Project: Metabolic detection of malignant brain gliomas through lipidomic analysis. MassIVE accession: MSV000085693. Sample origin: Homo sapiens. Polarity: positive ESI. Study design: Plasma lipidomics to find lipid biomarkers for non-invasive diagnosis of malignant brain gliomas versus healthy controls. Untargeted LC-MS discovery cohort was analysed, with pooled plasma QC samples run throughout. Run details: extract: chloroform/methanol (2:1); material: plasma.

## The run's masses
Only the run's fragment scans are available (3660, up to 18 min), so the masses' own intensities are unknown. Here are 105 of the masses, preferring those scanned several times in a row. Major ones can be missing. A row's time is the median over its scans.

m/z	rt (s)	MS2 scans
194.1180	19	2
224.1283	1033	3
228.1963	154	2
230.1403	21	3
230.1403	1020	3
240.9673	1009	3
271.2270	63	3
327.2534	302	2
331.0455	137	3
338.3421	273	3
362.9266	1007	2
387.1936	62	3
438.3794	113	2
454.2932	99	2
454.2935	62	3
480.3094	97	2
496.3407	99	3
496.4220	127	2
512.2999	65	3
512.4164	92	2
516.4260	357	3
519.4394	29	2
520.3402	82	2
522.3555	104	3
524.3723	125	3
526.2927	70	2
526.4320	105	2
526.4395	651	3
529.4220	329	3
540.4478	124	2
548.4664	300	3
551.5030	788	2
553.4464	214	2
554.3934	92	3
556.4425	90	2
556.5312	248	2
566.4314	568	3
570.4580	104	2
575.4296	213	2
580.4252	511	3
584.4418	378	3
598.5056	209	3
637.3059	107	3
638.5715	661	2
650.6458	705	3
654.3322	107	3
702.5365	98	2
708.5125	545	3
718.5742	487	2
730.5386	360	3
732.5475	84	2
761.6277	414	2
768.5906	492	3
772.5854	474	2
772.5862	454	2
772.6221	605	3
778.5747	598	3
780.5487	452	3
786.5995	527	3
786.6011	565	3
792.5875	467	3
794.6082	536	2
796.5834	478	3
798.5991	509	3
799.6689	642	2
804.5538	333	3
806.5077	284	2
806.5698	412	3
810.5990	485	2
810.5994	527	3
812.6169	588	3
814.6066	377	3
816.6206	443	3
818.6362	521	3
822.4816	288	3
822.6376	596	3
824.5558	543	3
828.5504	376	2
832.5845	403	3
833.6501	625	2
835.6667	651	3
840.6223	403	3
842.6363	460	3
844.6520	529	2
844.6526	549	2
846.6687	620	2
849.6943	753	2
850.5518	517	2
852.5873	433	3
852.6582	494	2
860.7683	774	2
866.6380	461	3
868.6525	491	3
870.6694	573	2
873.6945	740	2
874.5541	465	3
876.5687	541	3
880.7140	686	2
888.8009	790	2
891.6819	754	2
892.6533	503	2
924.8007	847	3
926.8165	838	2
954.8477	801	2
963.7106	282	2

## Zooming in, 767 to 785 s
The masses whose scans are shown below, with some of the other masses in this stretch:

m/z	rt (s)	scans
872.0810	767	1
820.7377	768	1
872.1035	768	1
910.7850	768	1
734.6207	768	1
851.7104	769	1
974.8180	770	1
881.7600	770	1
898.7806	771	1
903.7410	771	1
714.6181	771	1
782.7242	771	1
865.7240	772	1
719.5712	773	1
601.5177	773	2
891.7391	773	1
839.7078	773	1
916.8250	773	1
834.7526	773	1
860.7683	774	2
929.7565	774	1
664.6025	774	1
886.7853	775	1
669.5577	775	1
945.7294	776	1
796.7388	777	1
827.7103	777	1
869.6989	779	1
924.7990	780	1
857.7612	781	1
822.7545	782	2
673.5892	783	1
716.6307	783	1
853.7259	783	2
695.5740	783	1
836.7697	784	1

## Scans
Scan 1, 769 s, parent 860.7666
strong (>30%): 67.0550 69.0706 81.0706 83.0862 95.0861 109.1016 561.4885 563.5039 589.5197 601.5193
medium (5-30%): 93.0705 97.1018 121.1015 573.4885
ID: [M+NH4]+ of TG 51:3, C54H98O6 (rule-based lipid annotation). Sum composition; the individual chains are not resolved.
Peaks: 67.0550 C5H7+; 69.0706 C5H9+; 81.0706 C6H9+; 83.0862 C6H11+; 93.0705 C7H9+; 95.0861 C7H11+; 97.1018 C7H13+; 109.1016 C8H13+; 121.1015 C9H13+; 561.4885 C36H65O4+; 563.5039 C36H67O4+; 573.4885 C37H65O4+; 589.5197 C38H69O4+; 601.5193 C39H69O4+

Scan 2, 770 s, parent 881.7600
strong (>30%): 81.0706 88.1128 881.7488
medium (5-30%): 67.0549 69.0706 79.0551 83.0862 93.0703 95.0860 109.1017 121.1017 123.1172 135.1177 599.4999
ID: Ion C55H102NaO6+, likely [M+Na]+ of C55H102O6; structure open. (p = 0.85). Likely class: Glycerolipids. A better scan would help confirm this.
Peaks: 67.0549 C5H7+; 69.0706 C5H9+; 79.0551 C6H7+; 81.0706 C6H9+; 83.0862 C6H11+; 93.0703 C7H9+; 95.0860 C7H11+; 109.1017 C8H13+; 121.1017 C9H13+; 123.1172 C9H15+; 135.1177 C10H15+

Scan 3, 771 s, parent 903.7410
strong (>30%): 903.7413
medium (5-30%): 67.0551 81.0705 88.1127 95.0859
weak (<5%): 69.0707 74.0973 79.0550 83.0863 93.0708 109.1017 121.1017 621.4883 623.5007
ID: Composition C57H100NaO6+; not identified further. (p = 0.93). Likely class: Glycerolipids.
Peaks: 67.0551 C5H7+; 69.0707 C5H9+; 79.0550 C6H7+; 81.0705 C6H9+; 83.0863 C6H11+; 93.0708 C7H9+; 95.0859 C7H11+; 109.1017 C8H13+; 121.1017 C9H13+; 623.5007 C39H68NaO4+; 903.7413 C57H100NaO6+ (precursor)

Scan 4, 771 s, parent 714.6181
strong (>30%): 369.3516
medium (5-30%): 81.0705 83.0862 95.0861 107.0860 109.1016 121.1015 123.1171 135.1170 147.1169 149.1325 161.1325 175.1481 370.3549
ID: cholesteryl ester; CE 22:6; C49H76O2; [M+NH4]+. Double-bond position and branching are not determined.
Peaks: 81.0705 C6H9+; 83.0862 C6H11+; 95.0861 C7H11+; 107.0860 C8H11+; 109.1016 C8H13+; 121.1015 C9H13+; 123.1171 C9H15+; 135.1170 C10H15+; 147.1169 C11H15+; 149.1325 C11H17+; 161.1325 C12H17+; 175.1481 C13H19+; 369.3516 C27H45+

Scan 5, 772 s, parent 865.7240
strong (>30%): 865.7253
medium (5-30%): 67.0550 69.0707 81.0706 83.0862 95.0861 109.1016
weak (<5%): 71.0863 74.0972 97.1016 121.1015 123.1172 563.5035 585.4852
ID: Elutes with scan 1, and the two masses fit one molecule, C54H98O6, as [M+NH4]+ there and [M+Na]+ here. So this ion is probably C54H98NaO6+.
Peaks: 67.0550 C5H7+; 69.0707 C5H9+; 71.0863 C5H11+; 81.0706 C6H9+; 83.0862 C6H11+; 95.0861 C7H11+; 97.1016 C7H13+; 109.1016 C8H13+; 121.1015 C9H13+; 123.1172 C9H15+; 585.4852 C36H66NaO4+; 865.7253 C54H98NaO6+ (precursor)

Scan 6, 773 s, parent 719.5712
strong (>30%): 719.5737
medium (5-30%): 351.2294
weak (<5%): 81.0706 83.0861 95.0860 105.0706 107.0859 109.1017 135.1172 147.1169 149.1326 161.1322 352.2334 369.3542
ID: Appears at about the same time as scan 4, and the two masses fit one molecule, C49H76O2, as [M+NH4]+ there and [M+Na]+ here. Probably CE 22:6, C49H76O2, as [M+Na]+. (p = 0.70).
Peaks: 81.0706 C6H9+; 83.0861 C6H11+; 95.0860 C7H11+; 105.0706 C8H9+; 107.0859 C8H11+; 109.1017 C8H13+; 135.1172 C10H15+; 147.1169 C11H15+; 149.1326 C11H17+; 161.1322 C12H17+; 351.2294 C22H32NaO2+; 369.3542 C27H45+; 719.5737 C49H76NaO2+ (precursor)

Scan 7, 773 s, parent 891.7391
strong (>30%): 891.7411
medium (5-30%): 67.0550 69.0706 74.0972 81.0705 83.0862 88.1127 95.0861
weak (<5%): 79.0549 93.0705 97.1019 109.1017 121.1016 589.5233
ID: Composition C56H100NaO6+; not identified further. (p = 0.97). Likely class: Glycerolipids.
Peaks: 67.0550 C5H7+; 69.0706 C5H9+; 79.0549 C6H7+; 81.0705 C6H9+; 83.0862 C6H11+; 93.0705 C7H9+; 95.0861 C7H11+; 97.1019 C7H13+; 109.1017 C8H13+; 121.1016 C9H13+; 589.5233 C38H69O4+; 891.7411 C56H100NaO6+ (precursor)

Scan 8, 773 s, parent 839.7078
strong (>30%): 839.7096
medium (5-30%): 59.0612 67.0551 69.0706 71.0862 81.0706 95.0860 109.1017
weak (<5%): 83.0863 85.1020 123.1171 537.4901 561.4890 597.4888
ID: Ion C52H96NaO6+, likely [M+Na]+ of C52H96O6; structure open. (p = 0.88). Likely class: Glycerolipids.
Peaks: 67.0551 C5H7+; 69.0706 C5H9+; 71.0862 C5H11+; 81.0706 C6H9+; 83.0863 C6H11+; 85.1020 C6H13+; 95.0860 C7H11+; 109.1017 C8H13+; 123.1171 C9H15+; 597.4888 C37H66NaO4+; 839.7096 C52H96NaO6+ (precursor)

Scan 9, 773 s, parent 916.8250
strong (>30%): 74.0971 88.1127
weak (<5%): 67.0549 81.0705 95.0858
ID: By mass alone: 88.1127 C5H14N+, 74.0971 C4H12N+.

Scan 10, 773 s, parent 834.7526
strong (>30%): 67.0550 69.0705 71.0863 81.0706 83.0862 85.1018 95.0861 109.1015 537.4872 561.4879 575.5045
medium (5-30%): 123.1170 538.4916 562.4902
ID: Elutes with scan 8, and together they fit one molecule, C52H96O6, as [M+Na]+ there and [M+NH4]+ here. triacylglycerol; TG 49:2; C52H96O6; [M+NH4]+.
Peaks: 67.0550 C5H7+; 69.0705 C5H9+; 71.0863 C5H11+; 81.0706 C6H9+; 83.0862 C6H11+; 85.1018 C6H13+; 95.0861 C7H11+; 109.1015 C8H13+; 123.1170 C9H15+; 561.4879 C36H65O4+; 575.5045 C37H67O4+

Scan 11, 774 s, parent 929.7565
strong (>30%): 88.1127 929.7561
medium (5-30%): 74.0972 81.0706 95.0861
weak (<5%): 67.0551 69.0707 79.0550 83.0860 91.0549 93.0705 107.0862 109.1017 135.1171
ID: Composition C59H102NaO6+; not identified further.

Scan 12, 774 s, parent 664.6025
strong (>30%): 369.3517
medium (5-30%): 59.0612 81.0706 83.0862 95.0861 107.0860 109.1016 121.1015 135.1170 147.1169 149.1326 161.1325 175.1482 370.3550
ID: Lipid: CE 18:3 (C45H74O2, [M+NH4]+). The chain is known only by its carbons and double bonds.
Peaks: 81.0706 C6H9+; 83.0862 C6H11+; 95.0861 C7H11+; 107.0860 C8H11+; 109.1016 C8H13+; 121.1015 C9H13+; 135.1170 C10H15+; 147.1169 C11H15+; 149.1326 C11H17+; 161.1325 C12H17+; 175.1482 C13H19+; 369.3517 C27H45+

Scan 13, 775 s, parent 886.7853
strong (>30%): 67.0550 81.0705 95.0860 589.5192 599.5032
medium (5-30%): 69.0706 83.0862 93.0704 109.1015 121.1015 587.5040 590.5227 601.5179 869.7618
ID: [M+NH4]+ of TG 53:4, C56H100O6 (rule-based lipid annotation).
Peaks: 67.0550 C5H7+; 69.0706 C5H9+; 81.0705 C6H9+; 83.0862 C6H11+; 93.0704 C7H9+; 95.0860 C7H11+; 109.1015 C8H13+; 121.1015 C9H13+; 587.5040 C38H67O4+; 589.5192 C38H69O4+; 599.5032 C39H67O4+; 869.7618 C56H101O6+ (NH3 lost)

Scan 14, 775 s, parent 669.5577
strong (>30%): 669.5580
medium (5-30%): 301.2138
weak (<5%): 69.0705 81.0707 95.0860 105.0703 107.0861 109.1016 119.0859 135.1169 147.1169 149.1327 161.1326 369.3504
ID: Appears at about the same time as scan 12, and together they fit one molecule, C45H74O2, as [M+NH4]+ there and [M+Na]+ here. A weak lead: CE 18:3, C45H74O2, [M+Na]+. (p = 0.54).
Peaks: 69.0705 C5H9+; 81.0707 C6H9+; 95.0860 C7H11+; 105.0703 C8H9+; 107.0861 C8H11+; 109.1016 C8H13+; 119.0859 C9H11+; 135.1169 C10H15+; 147.1169 C11H15+; 149.1327 C11H17+; 161.1326 C12H17+; 301.2138 C18H30NaO2+; 669.5580 C45H74NaO2+ (precursor)

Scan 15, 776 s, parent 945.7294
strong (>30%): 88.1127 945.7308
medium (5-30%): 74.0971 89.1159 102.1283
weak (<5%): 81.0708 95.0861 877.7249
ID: Ion formula probably C59H102KO6+. Another ion of the same compound would help confirm this. Much of the strong signal is not assigned to this ion.

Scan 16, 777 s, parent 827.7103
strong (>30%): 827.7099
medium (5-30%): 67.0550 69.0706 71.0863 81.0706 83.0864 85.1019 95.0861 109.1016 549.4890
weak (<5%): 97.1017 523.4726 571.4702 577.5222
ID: Ion C51H96NaO6+, likely [M+Na]+ of C51H96O6; structure open. (p = 0.89). Likely class: Glycerolipids.
Peaks: 67.0550 C5H7+; 69.0706 C5H9+; 71.0863 C5H11+; 81.0706 C6H9+; 83.0864 C6H11+; 85.1019 C6H13+; 95.0861 C7H11+; 97.1017 C7H13+; 109.1016 C8H13+; 571.4702 C35H64NaO4+; 827.7099 C51H96NaO6+ (precursor)

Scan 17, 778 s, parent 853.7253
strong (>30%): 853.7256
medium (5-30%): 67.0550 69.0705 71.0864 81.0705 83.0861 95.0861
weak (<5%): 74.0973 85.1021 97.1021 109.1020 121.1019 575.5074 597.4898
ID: Ion formula probably C53H98NaO6+.
Peaks: 67.0550 C5H7+; 69.0705 C5H9+; 71.0864 C5H11+; 81.0705 C6H9+; 83.0861 C6H11+; 85.1021 C6H13+; 95.0861 C7H11+; 97.1021 C7H13+; 109.1020 C8H13+; 121.1019 C9H13+; 575.5074 C37H67O4+; 597.4898 C37H66NaO4+; 853.7256 C53H98NaO6+ (precursor)

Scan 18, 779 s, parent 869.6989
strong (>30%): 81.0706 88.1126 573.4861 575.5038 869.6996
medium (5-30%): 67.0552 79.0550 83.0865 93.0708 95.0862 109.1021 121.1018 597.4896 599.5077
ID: Ion formula probably C53H98KO6+. (p = 0.89). Likely class: Glycerolipids. Another ion of the same compound would help confirm this.
Peaks: 67.0552 C5H7+; 79.0550 C6H7+; 81.0706 C6H9+; 83.0865 C6H11+; 93.0708 C7H9+; 95.0862 C7H11+; 109.1021 C8H13+; 121.1018 C9H13+; 575.5038 C37H67O4+; 597.4896 C34H70KO5+; 599.5077 C39H67O4+; 869.6996 C53H98KO6+ (precursor)

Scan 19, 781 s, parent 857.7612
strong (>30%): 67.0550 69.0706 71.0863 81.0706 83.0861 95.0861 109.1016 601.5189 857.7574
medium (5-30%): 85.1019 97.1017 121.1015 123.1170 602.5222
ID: By mass alone: 123.1170 C9H15+, 121.1015 C9H13+, 109.1016 C8H13+, 97.1017 C7H13+, 95.0861 C7H11+, 85.1019 C6H13+, 83.0861 C6H11+, 81.0706 C6H9+, 71.0863 C5H11+, 69.0706 C5H9+, 67.0550 C5H7+.

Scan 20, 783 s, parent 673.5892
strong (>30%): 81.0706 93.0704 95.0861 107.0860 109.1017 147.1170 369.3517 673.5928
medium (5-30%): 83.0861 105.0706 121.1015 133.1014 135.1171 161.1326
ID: Probably CE 20:4, C47H76O2, as [M+H]+. (p = 0.84).
Peaks: 81.0706 C6H9+; 83.0861 C6H11+; 93.0704 C7H9+; 95.0861 C7H11+; 105.0706 C8H9+; 107.0860 C8H11+; 109.1017 C8H13+; 121.1015 C9H13+; 133.1014 C10H13+; 135.1171 C10H15+; 147.1170 C11H15+; 161.1326 C12H17+; 369.3517 C27H45+; 673.5928 C47H77O2+ (precursor)

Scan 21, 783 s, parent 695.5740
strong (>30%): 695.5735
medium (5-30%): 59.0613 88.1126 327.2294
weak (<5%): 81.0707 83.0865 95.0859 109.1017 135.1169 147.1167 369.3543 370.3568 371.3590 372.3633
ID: A weak lead: CE 20:4, C47H76O2, [M+Na]+. (p = 0.62).
Peaks: 81.0707 C6H9+; 83.0865 C6H11+; 95.0859 C7H11+; 109.1017 C8H13+; 135.1169 C10H15+; 147.1167 C11H15+; 327.2294 C20H32NaO2+; 369.3543 C27H45+; 695.5735 C47H76NaO2+ (precursor)

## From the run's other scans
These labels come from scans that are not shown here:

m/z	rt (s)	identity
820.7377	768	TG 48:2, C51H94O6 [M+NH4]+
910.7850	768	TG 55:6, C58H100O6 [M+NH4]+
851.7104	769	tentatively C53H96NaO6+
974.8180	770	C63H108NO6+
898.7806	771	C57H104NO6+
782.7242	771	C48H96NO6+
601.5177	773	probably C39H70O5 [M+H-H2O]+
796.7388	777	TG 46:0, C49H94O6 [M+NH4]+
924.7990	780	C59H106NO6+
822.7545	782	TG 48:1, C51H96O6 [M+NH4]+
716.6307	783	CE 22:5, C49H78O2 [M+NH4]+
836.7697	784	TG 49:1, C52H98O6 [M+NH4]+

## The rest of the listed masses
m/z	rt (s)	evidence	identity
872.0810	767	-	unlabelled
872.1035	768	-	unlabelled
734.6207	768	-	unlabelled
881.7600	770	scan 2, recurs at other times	probably C55H102O6 [M+Na]+ (perhaps background, or a peak's tail)
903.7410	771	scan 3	C57H100NaO6+
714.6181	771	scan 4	CE 22:6, C49H76O2 [M+NH4]+
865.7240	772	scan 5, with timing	probably [M+Na]+ of the molecule that gives 860.7683 (TG 51:3)
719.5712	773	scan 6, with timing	probably [M+Na]+ of the molecule that gives 714.6181 (CE 22:6)
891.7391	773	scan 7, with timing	probably [M+Na]+ of the molecule that gives 886.7853 (TG 53:4)
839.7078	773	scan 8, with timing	probably [M+Na]+ of the molecule that gives 834.7526 (TG 49:2)
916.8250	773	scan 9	unlabelled
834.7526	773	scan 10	TG 49:2, C52H96O6 [M+NH4]+
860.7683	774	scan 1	TG 51:3, C54H98O6 [M+NH4]+
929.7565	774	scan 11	probably C59H102NaO6+
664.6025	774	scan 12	CE 18:3, C45H74O2 [M+NH4]+
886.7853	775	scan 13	TG 53:4, C56H100O6 [M+NH4]+
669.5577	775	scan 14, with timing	probably [M+Na]+ of the molecule that gives 664.6025 (CE 18:3)
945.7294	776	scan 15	tentatively C59H102KO6+ (the spectrum may be mixed)
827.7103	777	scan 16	probably C51H96O6 [M+Na]+
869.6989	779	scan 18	tentatively C53H98KO6+
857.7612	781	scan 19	unlabelled
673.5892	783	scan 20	likely CE 20:4, C47H76O2 [M+H]+
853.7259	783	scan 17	tentatively C53H98NaO6+
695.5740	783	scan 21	tentatively CE 20:4, C47H76O2 [M+Na]+

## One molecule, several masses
- At 771 s, 2 masses probably come from one molecule, CE 22:6 (C49H76O2): 714.6181 [M+NH4]+ and 719.5712 [M+Na]+.
- At 773 s, 2 masses probably come from one molecule, TG 49:2 (C52H96O6): 834.7526 [M+NH4]+ and 839.7078 [M+Na]+.
- At 774 s, 2 masses probably come from one molecule, TG 51:3 (C54H98O6): 860.7683 [M+NH4]+ and 865.7240 [M+Na]+.
- At 774 s, 2 masses probably come from one molecule, CE 18:3 (C45H74O2): 664.6025 [M+NH4]+ and 669.5577 [M+Na]+.
- At 775 s, 2 masses probably come from one molecule, TG 53:4 (C56H100O6): 886.7853 [M+NH4]+ and 891.7391 [M+Na]+.